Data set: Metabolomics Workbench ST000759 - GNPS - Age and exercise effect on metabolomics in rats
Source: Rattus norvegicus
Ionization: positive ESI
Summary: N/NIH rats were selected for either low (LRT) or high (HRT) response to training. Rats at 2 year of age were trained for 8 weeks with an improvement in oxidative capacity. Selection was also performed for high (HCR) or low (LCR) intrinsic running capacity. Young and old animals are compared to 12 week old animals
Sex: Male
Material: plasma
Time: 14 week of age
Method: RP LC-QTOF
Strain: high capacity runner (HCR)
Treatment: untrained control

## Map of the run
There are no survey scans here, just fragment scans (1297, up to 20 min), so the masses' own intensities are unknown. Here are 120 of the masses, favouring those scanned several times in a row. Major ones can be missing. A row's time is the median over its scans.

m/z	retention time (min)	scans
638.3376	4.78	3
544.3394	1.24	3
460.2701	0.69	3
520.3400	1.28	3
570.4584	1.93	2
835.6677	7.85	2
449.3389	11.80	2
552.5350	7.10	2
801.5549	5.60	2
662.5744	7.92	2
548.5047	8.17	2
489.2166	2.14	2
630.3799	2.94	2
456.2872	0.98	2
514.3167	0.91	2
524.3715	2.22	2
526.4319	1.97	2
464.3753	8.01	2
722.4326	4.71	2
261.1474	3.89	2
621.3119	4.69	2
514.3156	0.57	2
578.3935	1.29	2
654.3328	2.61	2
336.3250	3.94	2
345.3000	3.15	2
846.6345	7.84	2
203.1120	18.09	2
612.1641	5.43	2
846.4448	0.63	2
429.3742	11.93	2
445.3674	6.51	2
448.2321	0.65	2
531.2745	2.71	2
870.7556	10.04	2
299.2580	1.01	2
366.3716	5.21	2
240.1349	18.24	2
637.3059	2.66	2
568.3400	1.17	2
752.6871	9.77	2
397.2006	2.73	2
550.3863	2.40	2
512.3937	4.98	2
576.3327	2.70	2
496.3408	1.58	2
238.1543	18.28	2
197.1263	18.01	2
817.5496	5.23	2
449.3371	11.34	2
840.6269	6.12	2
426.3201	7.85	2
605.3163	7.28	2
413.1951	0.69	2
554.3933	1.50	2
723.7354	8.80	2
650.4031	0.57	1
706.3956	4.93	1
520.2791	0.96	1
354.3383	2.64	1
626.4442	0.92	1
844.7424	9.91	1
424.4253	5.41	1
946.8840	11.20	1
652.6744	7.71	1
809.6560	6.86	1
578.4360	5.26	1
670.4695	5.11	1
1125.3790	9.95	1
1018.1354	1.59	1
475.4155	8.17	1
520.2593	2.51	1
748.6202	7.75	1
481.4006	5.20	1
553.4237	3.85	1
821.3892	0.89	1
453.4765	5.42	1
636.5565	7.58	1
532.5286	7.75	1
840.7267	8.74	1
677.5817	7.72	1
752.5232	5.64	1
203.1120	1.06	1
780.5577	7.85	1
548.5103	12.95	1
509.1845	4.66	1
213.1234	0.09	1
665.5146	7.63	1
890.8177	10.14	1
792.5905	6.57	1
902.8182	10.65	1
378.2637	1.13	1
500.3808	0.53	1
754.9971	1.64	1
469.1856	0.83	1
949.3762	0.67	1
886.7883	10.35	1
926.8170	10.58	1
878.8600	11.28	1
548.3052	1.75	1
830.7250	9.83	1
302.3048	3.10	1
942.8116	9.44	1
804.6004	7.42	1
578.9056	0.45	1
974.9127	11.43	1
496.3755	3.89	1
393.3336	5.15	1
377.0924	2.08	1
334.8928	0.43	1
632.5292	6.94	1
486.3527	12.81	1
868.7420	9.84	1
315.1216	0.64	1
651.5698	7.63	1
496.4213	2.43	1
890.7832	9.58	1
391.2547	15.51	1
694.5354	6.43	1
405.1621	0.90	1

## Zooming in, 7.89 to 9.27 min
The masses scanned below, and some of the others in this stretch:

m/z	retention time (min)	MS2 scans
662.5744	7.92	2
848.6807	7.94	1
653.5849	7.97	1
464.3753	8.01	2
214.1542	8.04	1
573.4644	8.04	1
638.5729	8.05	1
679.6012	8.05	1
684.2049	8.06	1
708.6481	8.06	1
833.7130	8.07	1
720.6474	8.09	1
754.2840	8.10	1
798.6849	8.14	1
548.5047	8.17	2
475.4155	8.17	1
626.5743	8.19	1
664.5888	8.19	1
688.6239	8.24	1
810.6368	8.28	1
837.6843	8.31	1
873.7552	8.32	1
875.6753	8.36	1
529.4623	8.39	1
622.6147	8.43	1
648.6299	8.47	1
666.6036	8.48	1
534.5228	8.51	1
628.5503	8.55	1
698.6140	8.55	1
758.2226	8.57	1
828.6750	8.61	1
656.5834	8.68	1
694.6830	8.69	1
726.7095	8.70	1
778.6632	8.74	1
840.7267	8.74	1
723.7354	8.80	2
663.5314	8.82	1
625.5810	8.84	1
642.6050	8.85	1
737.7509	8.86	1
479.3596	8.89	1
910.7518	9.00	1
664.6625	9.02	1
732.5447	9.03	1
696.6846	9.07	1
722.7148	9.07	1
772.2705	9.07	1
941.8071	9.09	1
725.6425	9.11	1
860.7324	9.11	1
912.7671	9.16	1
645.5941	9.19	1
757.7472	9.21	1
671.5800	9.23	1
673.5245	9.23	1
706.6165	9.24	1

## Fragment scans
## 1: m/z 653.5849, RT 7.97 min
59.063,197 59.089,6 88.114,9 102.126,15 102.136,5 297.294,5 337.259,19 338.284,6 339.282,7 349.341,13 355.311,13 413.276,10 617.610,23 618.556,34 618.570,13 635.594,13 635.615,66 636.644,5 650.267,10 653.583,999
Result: Ion formula C39H77N2O5+; adduct and structure open. Another ion of the same compound would help confirm this.

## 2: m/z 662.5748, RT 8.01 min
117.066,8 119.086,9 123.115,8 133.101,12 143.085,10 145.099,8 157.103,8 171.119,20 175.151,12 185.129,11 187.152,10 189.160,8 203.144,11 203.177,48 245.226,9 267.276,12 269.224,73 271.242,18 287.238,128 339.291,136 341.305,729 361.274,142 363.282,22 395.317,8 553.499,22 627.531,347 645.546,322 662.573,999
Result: Fragments are those of a diacylglycerol. Mass fits DG 18:0_20:4, C41H72O5, as [M+NH4]+.
Peaks: 662.573 precursor | 645.546 C41H73O5+ (NH3 lost) | 627.531 C41H71O4+ (H2O + NH3 lost) | 361.274 C23H37O3+ | 341.305 C21H41O3+ | 339.291 C21H39O3+ | 287.238 C20H31O+

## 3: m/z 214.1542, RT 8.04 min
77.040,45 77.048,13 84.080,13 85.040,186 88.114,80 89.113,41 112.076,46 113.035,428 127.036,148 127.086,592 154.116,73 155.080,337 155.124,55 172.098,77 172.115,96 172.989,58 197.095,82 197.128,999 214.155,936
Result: Ion formula probably C10H20N3O2+. (p = 0.74).
Peaks: 214.155 precursor | 197.128 C10H17N2O2+ (NH3 lost) | 127.086 C6H11N2O+ (C4H9NO lost) | 113.035 C4H5N2O2+ (C6H15N lost) | 112.076 C6H10NO+ (C4H10N2O lost) | 85.040 C3H5N2O+ (C7H15NO lost)

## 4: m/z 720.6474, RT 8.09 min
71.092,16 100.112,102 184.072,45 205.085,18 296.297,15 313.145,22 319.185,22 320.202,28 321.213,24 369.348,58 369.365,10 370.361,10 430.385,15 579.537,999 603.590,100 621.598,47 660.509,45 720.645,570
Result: Ion formula probably C45H86NO5+. A better scan would help confirm this. (p = 0.74).
Chance of each structure for C45H85NO5 [M+H]+: CCCCCCCCC=CCCCCCCCC(=O)OCC(COCCN(CC)CC)OC(=O)CCCCCCCC=CCCCCCCCC 16% | not listed 84%
Peaks: 720.645 precursor | 621.598 C44H77O+ | 603.590 C44H75+ | 579.537 C37H71O4+ (C8H15NO lost) | 100.112 C6H14N+

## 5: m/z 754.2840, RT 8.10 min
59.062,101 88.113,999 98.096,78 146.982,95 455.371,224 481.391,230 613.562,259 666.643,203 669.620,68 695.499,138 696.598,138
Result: Small ions: 98.096 C6H12N+, 88.113 C5H14N+, 59.062 C2H7N2+.

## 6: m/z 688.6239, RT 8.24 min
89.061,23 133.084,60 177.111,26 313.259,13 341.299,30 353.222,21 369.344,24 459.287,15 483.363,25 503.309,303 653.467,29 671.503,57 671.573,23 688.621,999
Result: Ion formula C42H83NNaO4+; adduct and structure open. Another ion of the same compound would help confirm this.

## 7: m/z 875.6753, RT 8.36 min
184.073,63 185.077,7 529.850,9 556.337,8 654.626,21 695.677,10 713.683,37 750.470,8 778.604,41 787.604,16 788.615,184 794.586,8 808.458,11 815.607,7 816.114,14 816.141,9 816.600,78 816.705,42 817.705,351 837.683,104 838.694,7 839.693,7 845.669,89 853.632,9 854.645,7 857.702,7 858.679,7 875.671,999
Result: Mass differences fit CH2O to 845.669, C3H9N to 816.600.

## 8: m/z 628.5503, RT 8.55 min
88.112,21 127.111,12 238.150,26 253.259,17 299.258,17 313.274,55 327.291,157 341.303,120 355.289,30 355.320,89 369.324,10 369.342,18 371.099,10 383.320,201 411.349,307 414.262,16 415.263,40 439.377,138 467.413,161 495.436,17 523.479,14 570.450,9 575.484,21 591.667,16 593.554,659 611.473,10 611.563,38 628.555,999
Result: Level 3: TG 34:0 | C37H70O6 | [M+NH4]+.
Peaks: 628.555 precursor | 467.413 C29H55O4+ (C8H19NO2 lost) | 439.377 C27H51O4+ (C10H23NO2 lost) | 411.349 C25H47O4+ | 355.320 C22H43O3+ | 341.303 C21H41O3+ | 327.291 C20H39O3+ | 313.274 C19H37O3+

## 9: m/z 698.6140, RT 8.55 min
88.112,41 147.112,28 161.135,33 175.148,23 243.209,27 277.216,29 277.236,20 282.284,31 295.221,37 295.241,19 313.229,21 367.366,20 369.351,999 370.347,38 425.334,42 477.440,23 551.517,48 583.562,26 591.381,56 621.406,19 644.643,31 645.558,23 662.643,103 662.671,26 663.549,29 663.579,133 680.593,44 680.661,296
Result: Likely formula C45H76O4 ([M+NH4]+, ion C45H80NO4+). A better scan would help confirm this. (p = 0.79).
Peaks: 551.517 C39H67O+ (C6H13NO3 lost) | 369.351 C27H45+

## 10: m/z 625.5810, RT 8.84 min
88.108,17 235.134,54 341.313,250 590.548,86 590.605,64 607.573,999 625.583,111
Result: Ion formula probably C39H77O5+. Another ion of the same compound would help confirm this.

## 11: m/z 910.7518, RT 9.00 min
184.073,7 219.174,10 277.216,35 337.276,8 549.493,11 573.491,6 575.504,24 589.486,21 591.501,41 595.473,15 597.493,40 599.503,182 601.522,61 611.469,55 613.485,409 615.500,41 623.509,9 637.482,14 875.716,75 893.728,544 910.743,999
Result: Likely formula C57H96O7 ([M+NH4]+, ion C57H100NO7+). (p = 0.94). Class: Glycerolipids.
Peaks: 910.743 precursor | 893.728 C57H97O7+ (NH3 lost) | 875.716 C57H95O6+ (H2O + NH3 lost) | 615.500 C39H67O5+ | 613.485 C39H65O5+ | 611.469 C39H63O5+ | 601.522 C39H69O4+ | 599.503 C39H67O4+ | 597.493 C39H65O4+ | 591.501 C37H67O5+ | 575.504 C37H67O4+ | 277.216 C18H29O2+

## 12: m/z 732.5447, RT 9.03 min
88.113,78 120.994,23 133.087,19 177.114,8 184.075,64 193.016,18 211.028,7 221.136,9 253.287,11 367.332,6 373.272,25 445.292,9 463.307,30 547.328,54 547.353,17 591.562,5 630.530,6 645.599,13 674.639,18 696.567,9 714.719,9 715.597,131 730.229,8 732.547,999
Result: Small ions: 133.087 C6H13O3+, 88.113 C5H14N+.

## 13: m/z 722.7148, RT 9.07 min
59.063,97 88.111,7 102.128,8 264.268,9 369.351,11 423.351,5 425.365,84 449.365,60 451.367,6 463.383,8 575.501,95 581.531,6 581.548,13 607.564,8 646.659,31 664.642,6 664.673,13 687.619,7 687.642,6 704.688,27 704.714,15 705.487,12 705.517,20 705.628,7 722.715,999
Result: Small ions: 102.128 C6H16N+, 88.111 C5H14N+.

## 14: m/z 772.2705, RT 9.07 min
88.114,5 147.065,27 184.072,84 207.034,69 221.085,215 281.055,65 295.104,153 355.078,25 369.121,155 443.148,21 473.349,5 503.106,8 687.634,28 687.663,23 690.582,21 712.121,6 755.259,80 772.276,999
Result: Likely siloxane background ion. (p = 0.95)

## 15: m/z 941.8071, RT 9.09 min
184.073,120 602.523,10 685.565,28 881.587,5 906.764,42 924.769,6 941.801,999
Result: Ion formula probably C55H110N2O7P+. (p = 0.59).
Chance of each structure for C55H109N2O7P [M+H]+: CCCCCCCCCCCC=CC(OC(=O)CCCCCCCCCCCCCCC)C(COP(=O)([O-])OCC[N+](C)(C)C)NC(=O)CCCCCCCCCCCCCCCCC 7% | CCCCCCCCCCCCCC=CC(OC(=O)CCCCCCCCCCCCCCC)C(COP(=O)([O-])OCC[N+](C)(C)C)NC(=O)CCCCCCCCCCCCCCC 4% | not listed 89%
Peaks: 941.801 precursor | 906.764 C55H105NO6P+ (H2O + NH3 lost) | 685.565 C39H78N2O5P+ | 184.073 C5H15NO4P+

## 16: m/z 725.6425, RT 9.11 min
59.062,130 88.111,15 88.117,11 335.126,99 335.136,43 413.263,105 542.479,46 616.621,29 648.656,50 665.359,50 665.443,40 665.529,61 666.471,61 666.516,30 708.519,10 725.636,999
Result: Ion formula C43H85N2O6+; adduct and structure open. Another ion of the same compound would help confirm this.

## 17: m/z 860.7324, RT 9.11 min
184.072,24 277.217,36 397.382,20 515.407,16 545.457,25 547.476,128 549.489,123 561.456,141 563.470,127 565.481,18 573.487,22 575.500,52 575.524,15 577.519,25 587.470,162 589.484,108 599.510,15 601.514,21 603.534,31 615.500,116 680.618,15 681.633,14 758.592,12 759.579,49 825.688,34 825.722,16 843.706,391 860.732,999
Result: Ion formula probably C53H98NO7+.
Peaks: 860.732 precursor | 843.706 C53H95O7+ (NH3 lost) | 615.500 C39H67O5+ | 603.534 C39H71O4+ | 589.484 C37H65O5+ | 587.470 C37H63O5+ | 577.519 C37H69O4+ | 575.500 C37H67O4+ | 573.487 C37H65O4+ | 565.481 C35H65O5+ | 563.470 C35H63O5+ | 561.456 C35H61O5+ | 549.489 C35H65O4+ | 547.476 C35H63O4+ | 545.457 C35H61O4+ | 515.407 C33H55O4+ | 397.382 C29H49+ | 277.217 C18H29O2+

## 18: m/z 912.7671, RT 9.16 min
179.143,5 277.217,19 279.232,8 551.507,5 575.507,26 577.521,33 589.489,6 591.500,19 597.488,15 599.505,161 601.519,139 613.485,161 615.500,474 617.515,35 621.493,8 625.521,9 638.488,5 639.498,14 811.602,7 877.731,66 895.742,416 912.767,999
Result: Ion formula probably C57H102NO7+.
Peaks: 912.767 precursor | 895.742 C57H99O7+ (NH3 lost) | 877.731 C57H97O6+ (H2O + NH3 lost) | 617.515 C39H69O5+ | 615.500 C39H67O5+ | 613.485 C39H65O5+ | 601.519 C39H69O4+ | 599.505 C39H67O4+ | 591.500 C37H67O5+ | 577.521 C37H69O4+ | 277.217 C18H29O2+

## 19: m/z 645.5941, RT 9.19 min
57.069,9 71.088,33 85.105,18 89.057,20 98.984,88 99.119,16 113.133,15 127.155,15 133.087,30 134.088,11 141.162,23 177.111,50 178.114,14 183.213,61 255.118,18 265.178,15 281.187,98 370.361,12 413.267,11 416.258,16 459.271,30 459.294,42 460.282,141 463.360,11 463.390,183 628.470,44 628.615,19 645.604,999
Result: Small ions: 133.087 C6H13O3+, 113.133 C8H17+.

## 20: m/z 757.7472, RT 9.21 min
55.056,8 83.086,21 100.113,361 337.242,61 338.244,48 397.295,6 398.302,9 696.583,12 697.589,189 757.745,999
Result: Small ions: 100.113 C6H14N+, 83.086 C6H11+.

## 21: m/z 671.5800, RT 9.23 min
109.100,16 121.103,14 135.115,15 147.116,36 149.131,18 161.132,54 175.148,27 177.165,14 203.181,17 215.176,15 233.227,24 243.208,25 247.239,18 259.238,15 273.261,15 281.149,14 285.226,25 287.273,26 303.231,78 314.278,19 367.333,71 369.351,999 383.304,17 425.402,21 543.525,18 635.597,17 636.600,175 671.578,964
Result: Likely the lipid CE 20:5 (C47H74O2, [M+H]+). (p = 0.72).
Peaks: 671.578 precursor | 369.351 C27H45+ | 303.231 C20H31O2+ | 161.132 C12H17+

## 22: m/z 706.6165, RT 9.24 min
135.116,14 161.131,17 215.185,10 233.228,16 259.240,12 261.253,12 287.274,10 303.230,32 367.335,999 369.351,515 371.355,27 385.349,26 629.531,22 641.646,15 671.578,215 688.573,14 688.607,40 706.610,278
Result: Likely the lipid CE 20:4;O (C47H76O3, [M+NH4]+). (p = 0.73).
Peaks: 706.610 precursor | 688.607 C47H78NO2+ (H2O lost) | 671.578 C47H75O2+ (H2O + NH3 lost) | 369.351 C27H45+ | 367.335 C27H43+

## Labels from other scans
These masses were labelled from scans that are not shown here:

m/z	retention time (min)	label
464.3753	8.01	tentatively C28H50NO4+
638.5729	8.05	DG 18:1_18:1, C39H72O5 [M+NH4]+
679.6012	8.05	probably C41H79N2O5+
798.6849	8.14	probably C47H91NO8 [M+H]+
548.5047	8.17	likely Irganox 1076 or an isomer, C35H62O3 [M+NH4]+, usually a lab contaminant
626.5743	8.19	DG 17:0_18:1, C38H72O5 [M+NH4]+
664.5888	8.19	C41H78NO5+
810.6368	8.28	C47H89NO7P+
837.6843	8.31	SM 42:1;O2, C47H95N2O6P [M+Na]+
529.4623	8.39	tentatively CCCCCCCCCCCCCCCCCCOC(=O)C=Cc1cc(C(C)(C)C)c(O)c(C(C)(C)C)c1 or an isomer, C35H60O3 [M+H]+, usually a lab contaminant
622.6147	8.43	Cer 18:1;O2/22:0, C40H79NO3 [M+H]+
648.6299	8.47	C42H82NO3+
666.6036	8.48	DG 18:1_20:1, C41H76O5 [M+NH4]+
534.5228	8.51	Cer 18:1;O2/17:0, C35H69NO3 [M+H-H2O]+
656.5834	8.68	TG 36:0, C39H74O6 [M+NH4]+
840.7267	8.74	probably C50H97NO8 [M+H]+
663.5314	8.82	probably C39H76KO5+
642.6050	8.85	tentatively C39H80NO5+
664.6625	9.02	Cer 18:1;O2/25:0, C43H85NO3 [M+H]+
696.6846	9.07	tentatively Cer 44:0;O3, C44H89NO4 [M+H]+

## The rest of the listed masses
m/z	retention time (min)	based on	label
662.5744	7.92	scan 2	DG 18:0_20:4, C41H72O5 [M+NH4]+
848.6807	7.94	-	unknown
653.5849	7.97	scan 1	probably C39H77N2O5+
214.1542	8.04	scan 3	tentatively C10H20N3O2+
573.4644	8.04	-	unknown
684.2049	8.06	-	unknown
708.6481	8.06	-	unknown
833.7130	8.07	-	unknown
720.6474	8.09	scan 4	tentatively C45H86NO5+
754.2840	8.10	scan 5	unknown
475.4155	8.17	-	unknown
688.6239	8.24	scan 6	probably C42H83NNaO4+
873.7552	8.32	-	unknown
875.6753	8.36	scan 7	unknown
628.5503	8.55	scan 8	TG 34:0, C37H70O6 [M+NH4]+
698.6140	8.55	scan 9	probably C45H76O4 [M+NH4]+
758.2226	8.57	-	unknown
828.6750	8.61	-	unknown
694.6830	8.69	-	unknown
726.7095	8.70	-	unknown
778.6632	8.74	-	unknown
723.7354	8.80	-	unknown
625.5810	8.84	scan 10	tentatively C39H77O5+
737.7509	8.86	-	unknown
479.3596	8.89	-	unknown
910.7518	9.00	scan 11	probably C57H96O7 [M+NH4]+
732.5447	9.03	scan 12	unknown
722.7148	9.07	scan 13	unknown
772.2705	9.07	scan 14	probably a siloxane background ion
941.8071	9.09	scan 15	tentatively C55H110N2O7P+
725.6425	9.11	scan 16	probably C43H85N2O6+
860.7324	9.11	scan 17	tentatively C53H98NO7+
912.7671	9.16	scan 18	tentatively C57H102NO7+
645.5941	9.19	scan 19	unknown
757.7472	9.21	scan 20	unknown
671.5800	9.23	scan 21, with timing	likely CE 20:5, C47H74O2 [M+H]+, though it may just be [M+H-H2O]+ of the molecule that gives 706.6165 (likely CE 20:4;O)
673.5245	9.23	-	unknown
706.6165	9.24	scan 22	likely CE 20:4;O, C47H76O3 [M+NH4]+